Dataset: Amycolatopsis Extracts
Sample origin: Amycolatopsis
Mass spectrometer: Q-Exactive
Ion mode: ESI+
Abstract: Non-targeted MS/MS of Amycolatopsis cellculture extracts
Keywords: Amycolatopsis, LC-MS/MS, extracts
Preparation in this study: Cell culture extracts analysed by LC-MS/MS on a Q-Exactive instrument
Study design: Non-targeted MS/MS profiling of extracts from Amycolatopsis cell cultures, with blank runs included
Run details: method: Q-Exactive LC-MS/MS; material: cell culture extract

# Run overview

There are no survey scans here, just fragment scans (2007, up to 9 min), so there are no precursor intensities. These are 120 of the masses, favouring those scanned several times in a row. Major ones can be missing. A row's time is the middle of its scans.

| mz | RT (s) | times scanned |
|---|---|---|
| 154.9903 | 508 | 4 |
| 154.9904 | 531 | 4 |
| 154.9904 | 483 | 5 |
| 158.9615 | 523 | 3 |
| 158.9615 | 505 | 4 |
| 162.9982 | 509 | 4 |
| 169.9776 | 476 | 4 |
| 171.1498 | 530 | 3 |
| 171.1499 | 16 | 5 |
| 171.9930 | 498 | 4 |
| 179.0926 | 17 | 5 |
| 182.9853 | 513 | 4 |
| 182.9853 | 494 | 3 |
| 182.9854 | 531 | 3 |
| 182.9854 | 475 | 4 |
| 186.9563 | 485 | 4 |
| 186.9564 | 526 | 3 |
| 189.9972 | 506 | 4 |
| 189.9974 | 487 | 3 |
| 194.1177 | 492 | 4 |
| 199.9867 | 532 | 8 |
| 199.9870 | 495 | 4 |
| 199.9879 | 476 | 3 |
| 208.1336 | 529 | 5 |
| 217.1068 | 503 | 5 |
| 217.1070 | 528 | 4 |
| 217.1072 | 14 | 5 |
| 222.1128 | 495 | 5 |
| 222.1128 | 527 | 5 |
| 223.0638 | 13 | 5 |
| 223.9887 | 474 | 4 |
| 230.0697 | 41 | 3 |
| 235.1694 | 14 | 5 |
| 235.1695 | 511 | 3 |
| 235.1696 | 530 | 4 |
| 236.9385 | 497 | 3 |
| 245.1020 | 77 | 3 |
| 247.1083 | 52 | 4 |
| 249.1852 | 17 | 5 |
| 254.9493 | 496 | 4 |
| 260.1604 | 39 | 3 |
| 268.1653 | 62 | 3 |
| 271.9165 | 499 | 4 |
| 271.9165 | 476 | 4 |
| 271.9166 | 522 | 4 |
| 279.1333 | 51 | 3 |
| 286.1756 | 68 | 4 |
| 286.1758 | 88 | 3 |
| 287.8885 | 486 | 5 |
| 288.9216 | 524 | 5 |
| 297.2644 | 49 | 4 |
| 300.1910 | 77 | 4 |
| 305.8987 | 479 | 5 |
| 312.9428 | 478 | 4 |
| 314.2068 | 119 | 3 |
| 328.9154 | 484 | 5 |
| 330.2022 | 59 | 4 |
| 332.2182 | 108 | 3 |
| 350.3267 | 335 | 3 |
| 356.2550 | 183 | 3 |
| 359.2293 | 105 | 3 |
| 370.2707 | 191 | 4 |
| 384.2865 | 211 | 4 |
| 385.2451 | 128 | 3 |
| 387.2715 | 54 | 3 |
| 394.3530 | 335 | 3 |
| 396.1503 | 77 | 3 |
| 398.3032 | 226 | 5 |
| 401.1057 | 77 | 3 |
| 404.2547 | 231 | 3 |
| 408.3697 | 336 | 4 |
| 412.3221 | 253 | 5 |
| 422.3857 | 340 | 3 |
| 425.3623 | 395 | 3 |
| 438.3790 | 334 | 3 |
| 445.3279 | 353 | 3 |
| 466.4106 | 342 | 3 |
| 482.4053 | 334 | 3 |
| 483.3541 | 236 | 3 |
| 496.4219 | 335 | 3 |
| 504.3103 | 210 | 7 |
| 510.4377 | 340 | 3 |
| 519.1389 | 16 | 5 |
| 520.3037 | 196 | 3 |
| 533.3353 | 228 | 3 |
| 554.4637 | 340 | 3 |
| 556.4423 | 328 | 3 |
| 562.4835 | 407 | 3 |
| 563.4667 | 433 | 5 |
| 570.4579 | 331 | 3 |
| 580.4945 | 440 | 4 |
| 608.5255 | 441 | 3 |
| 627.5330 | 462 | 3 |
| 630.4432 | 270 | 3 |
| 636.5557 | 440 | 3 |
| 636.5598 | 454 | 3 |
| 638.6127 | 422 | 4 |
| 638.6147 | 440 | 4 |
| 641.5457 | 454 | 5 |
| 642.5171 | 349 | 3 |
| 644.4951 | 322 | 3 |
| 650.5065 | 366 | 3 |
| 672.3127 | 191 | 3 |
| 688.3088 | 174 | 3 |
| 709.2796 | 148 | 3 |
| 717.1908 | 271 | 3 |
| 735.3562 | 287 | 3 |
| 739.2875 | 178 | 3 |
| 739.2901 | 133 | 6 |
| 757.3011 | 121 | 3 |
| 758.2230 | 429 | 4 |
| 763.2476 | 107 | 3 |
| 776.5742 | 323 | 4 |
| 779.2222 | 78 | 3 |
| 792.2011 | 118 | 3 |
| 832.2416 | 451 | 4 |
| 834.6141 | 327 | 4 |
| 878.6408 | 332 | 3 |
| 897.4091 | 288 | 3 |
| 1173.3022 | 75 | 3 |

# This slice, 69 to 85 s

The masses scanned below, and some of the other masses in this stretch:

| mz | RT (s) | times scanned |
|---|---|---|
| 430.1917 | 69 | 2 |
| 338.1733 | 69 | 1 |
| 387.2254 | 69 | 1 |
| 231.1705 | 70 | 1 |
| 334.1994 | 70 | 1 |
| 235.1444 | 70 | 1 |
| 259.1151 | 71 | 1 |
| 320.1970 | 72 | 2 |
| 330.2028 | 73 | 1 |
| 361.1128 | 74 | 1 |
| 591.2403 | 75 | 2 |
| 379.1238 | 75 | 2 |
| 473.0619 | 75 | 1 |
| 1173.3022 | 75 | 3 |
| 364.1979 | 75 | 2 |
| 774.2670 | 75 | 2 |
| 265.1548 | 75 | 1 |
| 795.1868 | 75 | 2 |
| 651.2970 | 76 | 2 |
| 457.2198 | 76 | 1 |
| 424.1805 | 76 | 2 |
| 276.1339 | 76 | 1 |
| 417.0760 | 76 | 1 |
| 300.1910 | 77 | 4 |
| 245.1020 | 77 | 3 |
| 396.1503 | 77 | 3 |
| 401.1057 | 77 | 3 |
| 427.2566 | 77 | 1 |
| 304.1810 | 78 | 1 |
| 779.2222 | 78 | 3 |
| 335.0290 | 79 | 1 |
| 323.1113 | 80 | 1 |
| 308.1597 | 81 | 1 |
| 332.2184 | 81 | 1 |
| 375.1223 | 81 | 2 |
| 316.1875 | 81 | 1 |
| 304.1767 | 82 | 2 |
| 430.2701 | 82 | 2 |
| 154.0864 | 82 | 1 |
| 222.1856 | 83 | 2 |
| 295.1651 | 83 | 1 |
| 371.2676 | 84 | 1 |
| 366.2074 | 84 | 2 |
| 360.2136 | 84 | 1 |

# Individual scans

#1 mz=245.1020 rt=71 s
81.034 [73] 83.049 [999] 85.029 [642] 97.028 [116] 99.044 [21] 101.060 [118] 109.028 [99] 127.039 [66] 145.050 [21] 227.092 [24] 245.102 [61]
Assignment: Composition C11H17O6+; not identified further. (p = 1.00).
Fragment ions: 81.034 = C5H5O+; 83.049 = C5H7O+; 85.029 = C4H5O2+; 97.028 = C5H5O2+; 101.060 = C5H9O2+; 109.028 = C6H5O2+; 127.039 = C6H7O3+; 245.102 = C11H17O6+ (precursor)

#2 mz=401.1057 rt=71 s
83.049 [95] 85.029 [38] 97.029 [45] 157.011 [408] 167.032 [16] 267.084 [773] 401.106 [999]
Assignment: C15H22NaO11+; most likely C15H22O11 as [M+Na]+. No structure assigned. (p = 0.99). Class: Saccharolipids.
Fragment ions: 83.049 = C5H7O+; 85.029 = C4H5O2+; 97.029 = C5H5O2+; 157.011 = C4H6NaO5+; 267.084 = C11H16NaO6+; 401.106 = C15H22NaO11+ (precursor)

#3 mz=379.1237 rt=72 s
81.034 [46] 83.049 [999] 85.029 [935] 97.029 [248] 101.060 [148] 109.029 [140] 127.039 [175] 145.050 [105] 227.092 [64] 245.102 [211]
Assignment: Elutes with scan 2, and together they fit one molecule, C15H22O11, as [M+Na]+ there and [M+H]+ here. That would make the ion C15H23O11+.
Fragment ions: 81.034 = C5H5O+; 83.049 = C5H7O+; 85.029 = C4H5O2+; 97.029 = C5H5O2+; 101.060 = C5H9O2+; 109.029 = C6H5O2+; 127.039 = C6H7O3+; 145.050 = C6H9O4+; 227.092 = C11H15O5+; 245.102 = C11H17O6+

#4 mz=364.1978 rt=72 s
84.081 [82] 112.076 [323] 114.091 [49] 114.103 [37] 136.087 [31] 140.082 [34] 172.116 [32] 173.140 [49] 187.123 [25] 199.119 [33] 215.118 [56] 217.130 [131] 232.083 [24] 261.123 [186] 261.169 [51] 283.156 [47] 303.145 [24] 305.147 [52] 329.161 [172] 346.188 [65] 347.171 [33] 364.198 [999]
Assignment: C17H26N5O4+; most likely C17H25N5O4 as [M+H]+. No structure assigned. (p = 0.95).
Structure candidates for C17H25N5O4 [M+H]+, most likely first: CC(=O)NC(CCCN=C(N)N)C(=O)NC(Cc1ccccc1)C(=O)O (17%); none of these (83%)
Fragment ions: 84.081 = C5H10N+; 112.076 = C6H10NO+; 114.091 = C6H12NO+; 114.103 = C5H12N3+; 136.087 = C7H10N3+; 140.082 = C6H10N3O+; 173.140 = C7H17N4O+; 187.123 = C12H15N2+; 199.119 = C8H15N4O2+; 215.118 = C13H15N2O+; 217.130 = C8H17N4O3+; 232.083 = C10H10N5O2+; 261.123 = C14H17N2O3+; 283.156 = C16H19N4O+; 303.145 = C15H19N4O3+; 305.147 = C14H19N5O3+•; 329.161 = C17H21N4O3+; 346.188 = C17H24N5O3+; 347.171 = C17H23N4O4+; 364.198 = C17H26N5O4+ (precursor)

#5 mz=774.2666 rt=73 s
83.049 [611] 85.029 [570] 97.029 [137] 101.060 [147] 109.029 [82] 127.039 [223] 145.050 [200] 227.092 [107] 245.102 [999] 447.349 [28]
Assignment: Composition C30H48NO22+; not identified further. (p = 0.94).
Fragment ions: 83.049 = C5H7O+; 85.029 = C4H5O2+; 97.029 = C5H5O2+; 101.060 = C5H9O2+; 109.029 = C6H5O2+; 127.039 = C6H7O3+; 145.050 = C6H9O4+; 227.092 = C11H15O5+; 245.102 = C11H17O6+

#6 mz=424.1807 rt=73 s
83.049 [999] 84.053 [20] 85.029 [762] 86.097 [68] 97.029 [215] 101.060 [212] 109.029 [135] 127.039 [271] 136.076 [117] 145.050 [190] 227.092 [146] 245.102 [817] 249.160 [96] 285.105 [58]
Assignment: Composition C17H30NO11+; not identified further. (p = 0.94).
Fragment ions: 83.049 = C5H7O+; 85.029 = C4H5O2+; 97.029 = C5H5O2+; 101.060 = C5H9O2+; 109.029 = C6H5O2+; 127.039 = C6H7O3+; 145.050 = C6H9O4+; 227.092 = C11H15O5+; 245.102 = C11H17O6+

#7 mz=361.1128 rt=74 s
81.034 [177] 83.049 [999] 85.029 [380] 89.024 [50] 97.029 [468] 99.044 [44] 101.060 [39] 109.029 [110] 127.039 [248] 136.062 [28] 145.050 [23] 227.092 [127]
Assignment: Tentative composition C15H21O10+. (p = 0.86).
Fragment ions: 81.034 = C5H5O+; 83.049 = C5H7O+; 85.029 = C4H5O2+; 89.024 = C3H5O3+; 97.029 = C5H5O2+; 99.044 = C5H7O2+; 109.029 = C6H5O2+; 127.039 = C6H7O3+; 227.092 = C11H15O5+

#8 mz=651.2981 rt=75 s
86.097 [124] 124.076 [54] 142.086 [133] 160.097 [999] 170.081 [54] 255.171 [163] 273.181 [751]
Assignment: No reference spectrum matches. Tentative formulas, best first: C28H47N2O15+, score 0.21. Low-mass fragments fit 86.097 C5H12N+.

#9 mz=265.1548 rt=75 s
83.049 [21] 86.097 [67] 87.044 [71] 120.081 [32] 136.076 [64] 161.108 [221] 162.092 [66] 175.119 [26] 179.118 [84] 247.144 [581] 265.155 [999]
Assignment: C14H21N2O3+; most likely C14H20N2O3 as [M+H]+. No structure assigned. (p = 0.84).
Fragment ions: 86.097 = C5H12N+; 87.044 = C4H7O2+; 120.081 = C8H10N+; 136.076 = C8H10NO+; 161.108 = C10H13N2+; 162.092 = C10H12NO+; 179.118 = C10H15N2O+; 247.144 = C14H19N2O2+; 265.155 = C14H21N2O3+ (precursor)

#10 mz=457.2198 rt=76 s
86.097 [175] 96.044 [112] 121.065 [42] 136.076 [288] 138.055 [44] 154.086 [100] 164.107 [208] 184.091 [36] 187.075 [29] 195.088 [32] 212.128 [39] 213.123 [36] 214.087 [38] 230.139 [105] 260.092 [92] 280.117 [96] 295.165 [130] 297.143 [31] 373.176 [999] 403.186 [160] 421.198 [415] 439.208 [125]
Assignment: C21H33N2O9+; most likely C21H32N2O9 as [M+H]+. No structure assigned. (p = 0.90). Class: Carboxylic acids and derivatives.
Fragment ions: 86.097 = C5H12N+; 96.044 = C5H6NO+; 121.065 = C8H9O+; 136.076 = C8H10NO+; 138.055 = C7H8NO2+; 154.086 = C8H12NO2+; 164.107 = C10H14NO+; 230.139 = C11H20NO4+; 280.117 = C14H18NO5+; 295.165 = C15H23N2O4+; 373.176 = C20H25N2O5+; 403.186 = C21H27N2O6+; 421.198 = C21H29N2O7+; 439.208 = C21H31N2O8+

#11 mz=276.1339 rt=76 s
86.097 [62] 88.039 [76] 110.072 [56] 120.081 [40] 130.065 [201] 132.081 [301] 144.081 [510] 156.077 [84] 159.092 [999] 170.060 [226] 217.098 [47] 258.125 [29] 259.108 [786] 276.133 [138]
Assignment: Likely tryptophylalanine, CC(NC(=O)C(N)Cc1c[nH]c2ccccc12)C(=O)O or a close isomer (C14H17N3O3, [M+H]+). (p = 0.74). Class: Carboxylic acids and derivatives.
Fragment ions: 86.097 = C5H12N+; 88.039 = C3H6NO2+; 110.072 = C5H8N3+; 130.065 = C9H8N+; 132.081 = C9H10N+; 144.081 = C10H10N+; 156.077 = C6H10N3O2+; 159.092 = C10H11N2+; 170.060 = C11H8NO+; 217.098 = C12H13N2O2+; 259.108 = C14H15N2O3+; 276.133 = C14H18N3O3+ (precursor)

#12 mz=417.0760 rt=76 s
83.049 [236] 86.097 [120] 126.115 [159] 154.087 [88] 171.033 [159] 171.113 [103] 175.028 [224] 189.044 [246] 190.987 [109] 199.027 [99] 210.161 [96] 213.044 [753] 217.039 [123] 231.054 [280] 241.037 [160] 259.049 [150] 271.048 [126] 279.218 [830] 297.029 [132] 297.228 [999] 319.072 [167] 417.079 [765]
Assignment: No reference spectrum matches. No formula scored well. Low-mass fragments fit 154.087 C8H12NO2+, 86.097 C5H12N+, 83.049 C5H7O+.

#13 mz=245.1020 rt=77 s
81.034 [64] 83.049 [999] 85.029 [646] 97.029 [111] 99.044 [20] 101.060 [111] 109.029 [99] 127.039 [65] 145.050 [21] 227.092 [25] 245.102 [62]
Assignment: Composition C11H17O6+; not identified further. (p = 1.00).
Fragment ions: 81.034 = C5H5O+; 83.049 = C5H7O+; 85.029 = C4H5O2+; 97.029 = C5H5O2+; 101.060 = C5H9O2+; 109.029 = C6H5O2+; 127.039 = C6H7O3+; 245.102 = C11H17O6+ (precursor)

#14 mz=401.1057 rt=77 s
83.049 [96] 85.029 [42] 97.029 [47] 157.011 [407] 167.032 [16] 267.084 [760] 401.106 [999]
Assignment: C15H22NaO11+; most likely C15H22O11 as [M+Na]+. No structure assigned. (p = 0.99).
Fragment ions: 83.049 = C5H7O+; 85.029 = C4H5O2+; 97.029 = C5H5O2+; 157.011 = C4H6NaO5+; 267.084 = C11H16NaO6+; 401.106 = C15H22NaO11+ (precursor)

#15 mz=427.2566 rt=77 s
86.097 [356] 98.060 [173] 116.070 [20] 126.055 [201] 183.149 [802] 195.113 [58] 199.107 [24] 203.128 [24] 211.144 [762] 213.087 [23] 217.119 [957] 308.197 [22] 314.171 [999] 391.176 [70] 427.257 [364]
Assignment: C20H35N4O6+; most likely C20H34N4O6 as [M+H]+. No structure assigned. (p = 1.00). Class: Polypeptides.
Structure candidates for C20H34N4O6 [M+H]+, most likely first: CC(C)CC(N)C(=O)N1CCCC1C(=O)N1CCCC1C(=O)NC(C(=O)O)C(C)O (in silico) (12%); CCC(C)C(N)C(=O)N1CCCC1C(=O)N1CCCC1C(=O)NC(C(=O)O)C(C)O (in silico) (8%); none of these (80%)
Fragment ions: 86.097 = C5H12N+; 98.060 = C5H8NO+; 126.055 = C6H8NO2+; 183.149 = C10H19N2O+; 195.113 = C10H15N2O2+; 211.144 = C11H19N2O2+; 217.119 = C9H17N2O4+; 314.171 = C14H24N3O5+; 427.257 = C20H35N4O6+ (precursor)

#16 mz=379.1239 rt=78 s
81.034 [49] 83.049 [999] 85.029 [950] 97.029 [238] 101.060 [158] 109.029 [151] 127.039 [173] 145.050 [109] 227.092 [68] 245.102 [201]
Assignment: Appears at about the same time as scan 2, and together they fit one molecule, C15H22O11, as [M+Na]+ there and [M+H]+ here. So this ion is probably C15H23O11+.
Fragment ions: 81.034 = C5H5O+; 83.049 = C5H7O+; 85.029 = C4H5O2+; 97.029 = C5H5O2+; 101.060 = C5H9O2+; 109.029 = C6H5O2+; 127.039 = C6H7O3+; 145.050 = C6H9O4+; 227.092 = C11H15O5+; 245.102 = C11H17O6+

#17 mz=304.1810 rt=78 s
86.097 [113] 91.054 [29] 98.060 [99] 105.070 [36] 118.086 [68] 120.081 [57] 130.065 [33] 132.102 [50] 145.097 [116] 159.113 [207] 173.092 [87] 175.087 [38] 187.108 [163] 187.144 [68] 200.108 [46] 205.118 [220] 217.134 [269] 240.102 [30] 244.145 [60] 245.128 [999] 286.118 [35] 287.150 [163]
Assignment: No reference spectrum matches. No formula scored well. Low-mass fragments fit 145.097 C6H13N2O2+, 120.081 C8H10N+, 86.097 C5H12N+.

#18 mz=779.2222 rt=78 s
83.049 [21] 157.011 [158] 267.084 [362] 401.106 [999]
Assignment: Comes out with scan 2, and together they fit one molecule, C15H22O11, as [M+Na]+ there and [2M+Na]+ here. The ion is then C30H44NaO22+.
Fragment ions: 157.011 = C4H6NaO5+; 267.084 = C11H16NaO6+; 401.106 = C15H22NaO11+

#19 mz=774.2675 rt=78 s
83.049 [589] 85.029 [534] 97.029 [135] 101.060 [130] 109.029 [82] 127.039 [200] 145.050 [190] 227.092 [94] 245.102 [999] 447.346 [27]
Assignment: Composition C30H48NO22+; not identified further. (p = 0.94).
Fragment ions: 83.049 = C5H7O+; 85.029 = C4H5O2+; 97.029 = C5H5O2+; 101.060 = C5H9O2+; 109.029 = C6H5O2+; 127.039 = C6H7O3+; 145.050 = C6H9O4+; 227.092 = C11H15O5+; 245.102 = C11H17O6+

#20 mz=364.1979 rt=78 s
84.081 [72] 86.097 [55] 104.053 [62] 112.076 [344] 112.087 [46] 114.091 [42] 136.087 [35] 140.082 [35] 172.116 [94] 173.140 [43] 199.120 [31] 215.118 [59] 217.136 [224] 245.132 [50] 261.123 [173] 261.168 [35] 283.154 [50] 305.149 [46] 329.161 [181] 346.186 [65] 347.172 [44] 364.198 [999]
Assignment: C17H26N5O4+; most likely C17H25N5O4 as [M+H]+. No structure assigned. (p = 0.90).
Structure candidates for C17H25N5O4 [M+H]+, most likely first: CC(=O)NC(CCCN=C(N)N)C(=O)NC(Cc1ccccc1)C(=O)O (16%); none of these (84%)
Fragment ions: 84.081 = C5H10N+; 86.097 = C5H12N+; 112.076 = C6H10NO+; 112.087 = C5H10N3+; 114.091 = C6H12NO+; 136.087 = C7H10N3+; 140.082 = C6H10N3O+; 173.140 = C7H17N4O+; 199.120 = C8H15N4O2+; 215.118 = C13H15N2O+; 261.123 = C14H17N2O3+; 283.154 = C16H19N4O+; 305.149 = C16H21N2O4+; 329.161 = C17H21N4O3+; 346.186 = C17H24N5O3+; 347.172 = C17H23N4O4+; 364.198 = C17H26N5O4+ (precursor)

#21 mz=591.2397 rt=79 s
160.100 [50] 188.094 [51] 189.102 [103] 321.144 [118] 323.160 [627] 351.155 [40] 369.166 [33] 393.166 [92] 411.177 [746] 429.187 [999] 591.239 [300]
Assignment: Tentative composition C28H40NaO12+. (p = 0.51).
Fragment ions: 323.160 = C19H24NaO3+; 393.166 = C22H26NaO5+; 411.177 = C22H28NaO6+; 429.187 = C22H30NaO7+; 591.239 = C28H40NaO12+ (precursor)

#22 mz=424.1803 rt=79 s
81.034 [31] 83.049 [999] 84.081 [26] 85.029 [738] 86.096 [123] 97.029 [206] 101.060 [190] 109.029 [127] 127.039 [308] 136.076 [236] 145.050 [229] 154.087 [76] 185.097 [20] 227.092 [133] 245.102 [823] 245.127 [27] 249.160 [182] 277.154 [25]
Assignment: Composition C17H30NO11+; not identified further. (p = 0.94).
Fragment ions: 83.049 = C5H7O+; 85.029 = C4H5O2+; 97.029 = C5H5O2+; 101.060 = C5H9O2+; 109.029 = C6H5O2+; 127.039 = C6H7O3+; 145.050 = C6H9O4+; 154.087 = C8H12NO2+; 227.092 = C11H15O5+; 245.102 = C11H17O6+

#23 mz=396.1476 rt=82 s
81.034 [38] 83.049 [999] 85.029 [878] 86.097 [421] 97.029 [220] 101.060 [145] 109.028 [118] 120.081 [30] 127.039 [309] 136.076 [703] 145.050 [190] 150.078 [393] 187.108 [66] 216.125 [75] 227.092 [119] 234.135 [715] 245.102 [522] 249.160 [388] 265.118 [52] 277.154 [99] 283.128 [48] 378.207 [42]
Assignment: Comes out with scan 2, and together they fit one molecule, C15H22O11, as [M+Na]+ there and [M+NH4]+ here. That would make the ion C15H26NO11+.
Fragment ions: 83.049 = C5H7O+; 85.029 = C4H5O2+; 97.029 = C5H5O2+; 101.060 = C5H9O2+; 109.028 = C6H5O2+; 127.039 = C6H7O3+; 145.050 = C6H9O4+; 227.092 = C11H15O5+; 234.135 = C10H20NO5+; 245.102 = C11H17O6+

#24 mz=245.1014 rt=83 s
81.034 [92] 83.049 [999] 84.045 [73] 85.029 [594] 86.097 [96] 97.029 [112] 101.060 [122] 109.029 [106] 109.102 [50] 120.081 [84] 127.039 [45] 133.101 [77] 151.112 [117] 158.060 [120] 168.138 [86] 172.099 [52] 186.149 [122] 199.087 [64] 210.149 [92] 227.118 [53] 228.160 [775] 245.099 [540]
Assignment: Tentative composition C11H17O6+. (p = 0.57).
Fragment ions: 81.034 = C5H5O+; 83.049 = C5H7O+; 85.029 = C4H5O2+; 97.029 = C5H5O2+; 101.060 = C5H9O2+; 109.029 = C6H5O2+; 109.102 = C8H13+; 127.039 = C6H7O3+; 133.101 = C10H13+; 245.099 = C11H17O6+ (precursor)

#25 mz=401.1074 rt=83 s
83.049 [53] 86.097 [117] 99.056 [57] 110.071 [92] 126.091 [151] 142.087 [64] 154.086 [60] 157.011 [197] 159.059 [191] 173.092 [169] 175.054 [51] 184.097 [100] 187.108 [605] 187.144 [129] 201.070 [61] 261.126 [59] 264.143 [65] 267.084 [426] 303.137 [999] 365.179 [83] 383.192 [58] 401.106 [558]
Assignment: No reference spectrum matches. No formula scored well. Low-mass fragments fit 173.092 C7H13N2O3+, 142.087 C7H12NO2+, 99.056 C4H7N2O+, 86.097 C5H12N+, 83.049 C5H7O+.

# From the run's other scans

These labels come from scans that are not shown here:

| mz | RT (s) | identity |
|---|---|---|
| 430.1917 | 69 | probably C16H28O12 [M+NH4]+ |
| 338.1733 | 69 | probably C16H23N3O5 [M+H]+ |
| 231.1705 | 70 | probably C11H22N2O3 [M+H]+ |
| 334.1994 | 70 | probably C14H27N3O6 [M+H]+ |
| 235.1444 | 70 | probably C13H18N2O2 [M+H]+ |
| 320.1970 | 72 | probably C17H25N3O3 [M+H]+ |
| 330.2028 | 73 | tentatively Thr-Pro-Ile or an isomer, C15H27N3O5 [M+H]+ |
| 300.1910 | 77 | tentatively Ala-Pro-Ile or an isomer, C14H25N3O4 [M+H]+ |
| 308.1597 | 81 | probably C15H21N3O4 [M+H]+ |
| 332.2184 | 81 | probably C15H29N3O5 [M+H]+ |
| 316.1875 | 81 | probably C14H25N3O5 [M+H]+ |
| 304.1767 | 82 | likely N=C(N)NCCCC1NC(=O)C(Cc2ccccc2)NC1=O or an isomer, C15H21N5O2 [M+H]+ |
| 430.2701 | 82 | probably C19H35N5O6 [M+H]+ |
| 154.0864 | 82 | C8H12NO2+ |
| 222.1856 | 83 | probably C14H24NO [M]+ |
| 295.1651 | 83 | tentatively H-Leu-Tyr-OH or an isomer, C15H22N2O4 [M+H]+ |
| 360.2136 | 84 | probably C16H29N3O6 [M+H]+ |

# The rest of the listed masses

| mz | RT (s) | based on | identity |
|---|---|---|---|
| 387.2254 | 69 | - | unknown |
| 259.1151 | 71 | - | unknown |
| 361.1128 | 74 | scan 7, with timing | probably [M+H-H2O]+ of the molecule that gives 379.1238 (C15H22O11) |
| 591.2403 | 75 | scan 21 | tentatively C28H40NaO12+ |
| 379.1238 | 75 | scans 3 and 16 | probably C15H22O11 [M+H]+ |
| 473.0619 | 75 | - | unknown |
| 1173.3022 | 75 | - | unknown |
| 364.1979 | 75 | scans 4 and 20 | probably C17H25N5O4 [M+H]+ |
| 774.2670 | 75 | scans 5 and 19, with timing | probably [2M+NH4]+ of the molecule that gives 379.1238 (C15H22O11) |
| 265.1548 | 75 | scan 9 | probably C14H20N2O3 [M+H]+ |
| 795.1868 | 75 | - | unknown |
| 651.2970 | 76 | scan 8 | unknown |
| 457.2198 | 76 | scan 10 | probably C21H32N2O9 [M+H]+ |
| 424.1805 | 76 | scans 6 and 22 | C17H30NO11+ |
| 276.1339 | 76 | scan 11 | likely tryptophylalanine or an isomer, C14H17N3O3 [M+H]+ |
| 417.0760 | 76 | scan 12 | unknown |
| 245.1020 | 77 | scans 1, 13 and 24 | C11H17O6+ |
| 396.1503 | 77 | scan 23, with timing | probably [M+NH4]+ of the molecule that gives 379.1238 (C15H22O11) |
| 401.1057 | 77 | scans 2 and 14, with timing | probably [M+Na]+ of the molecule that gives 379.1238 (C15H22O11) |
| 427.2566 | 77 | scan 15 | probably C20H34N4O6 [M+H]+ |
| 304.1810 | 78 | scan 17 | unknown |
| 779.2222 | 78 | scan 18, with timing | probably [2M+Na]+ of the molecule that gives 379.1238 (C15H22O11) |
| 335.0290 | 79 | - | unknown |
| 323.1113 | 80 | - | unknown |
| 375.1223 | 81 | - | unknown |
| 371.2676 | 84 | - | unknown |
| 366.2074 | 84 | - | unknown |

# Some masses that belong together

- At 75 s, 6 masses probably come from one molecule, C15H22O11: 379.1238 [M+H]+, 401.1057 [M+Na]+, 396.1503 [M+NH4]+, 361.1128 [M+H-H2O]+, 779.2222 [2M+Na]+ and 774.2670 [2M+NH4]+.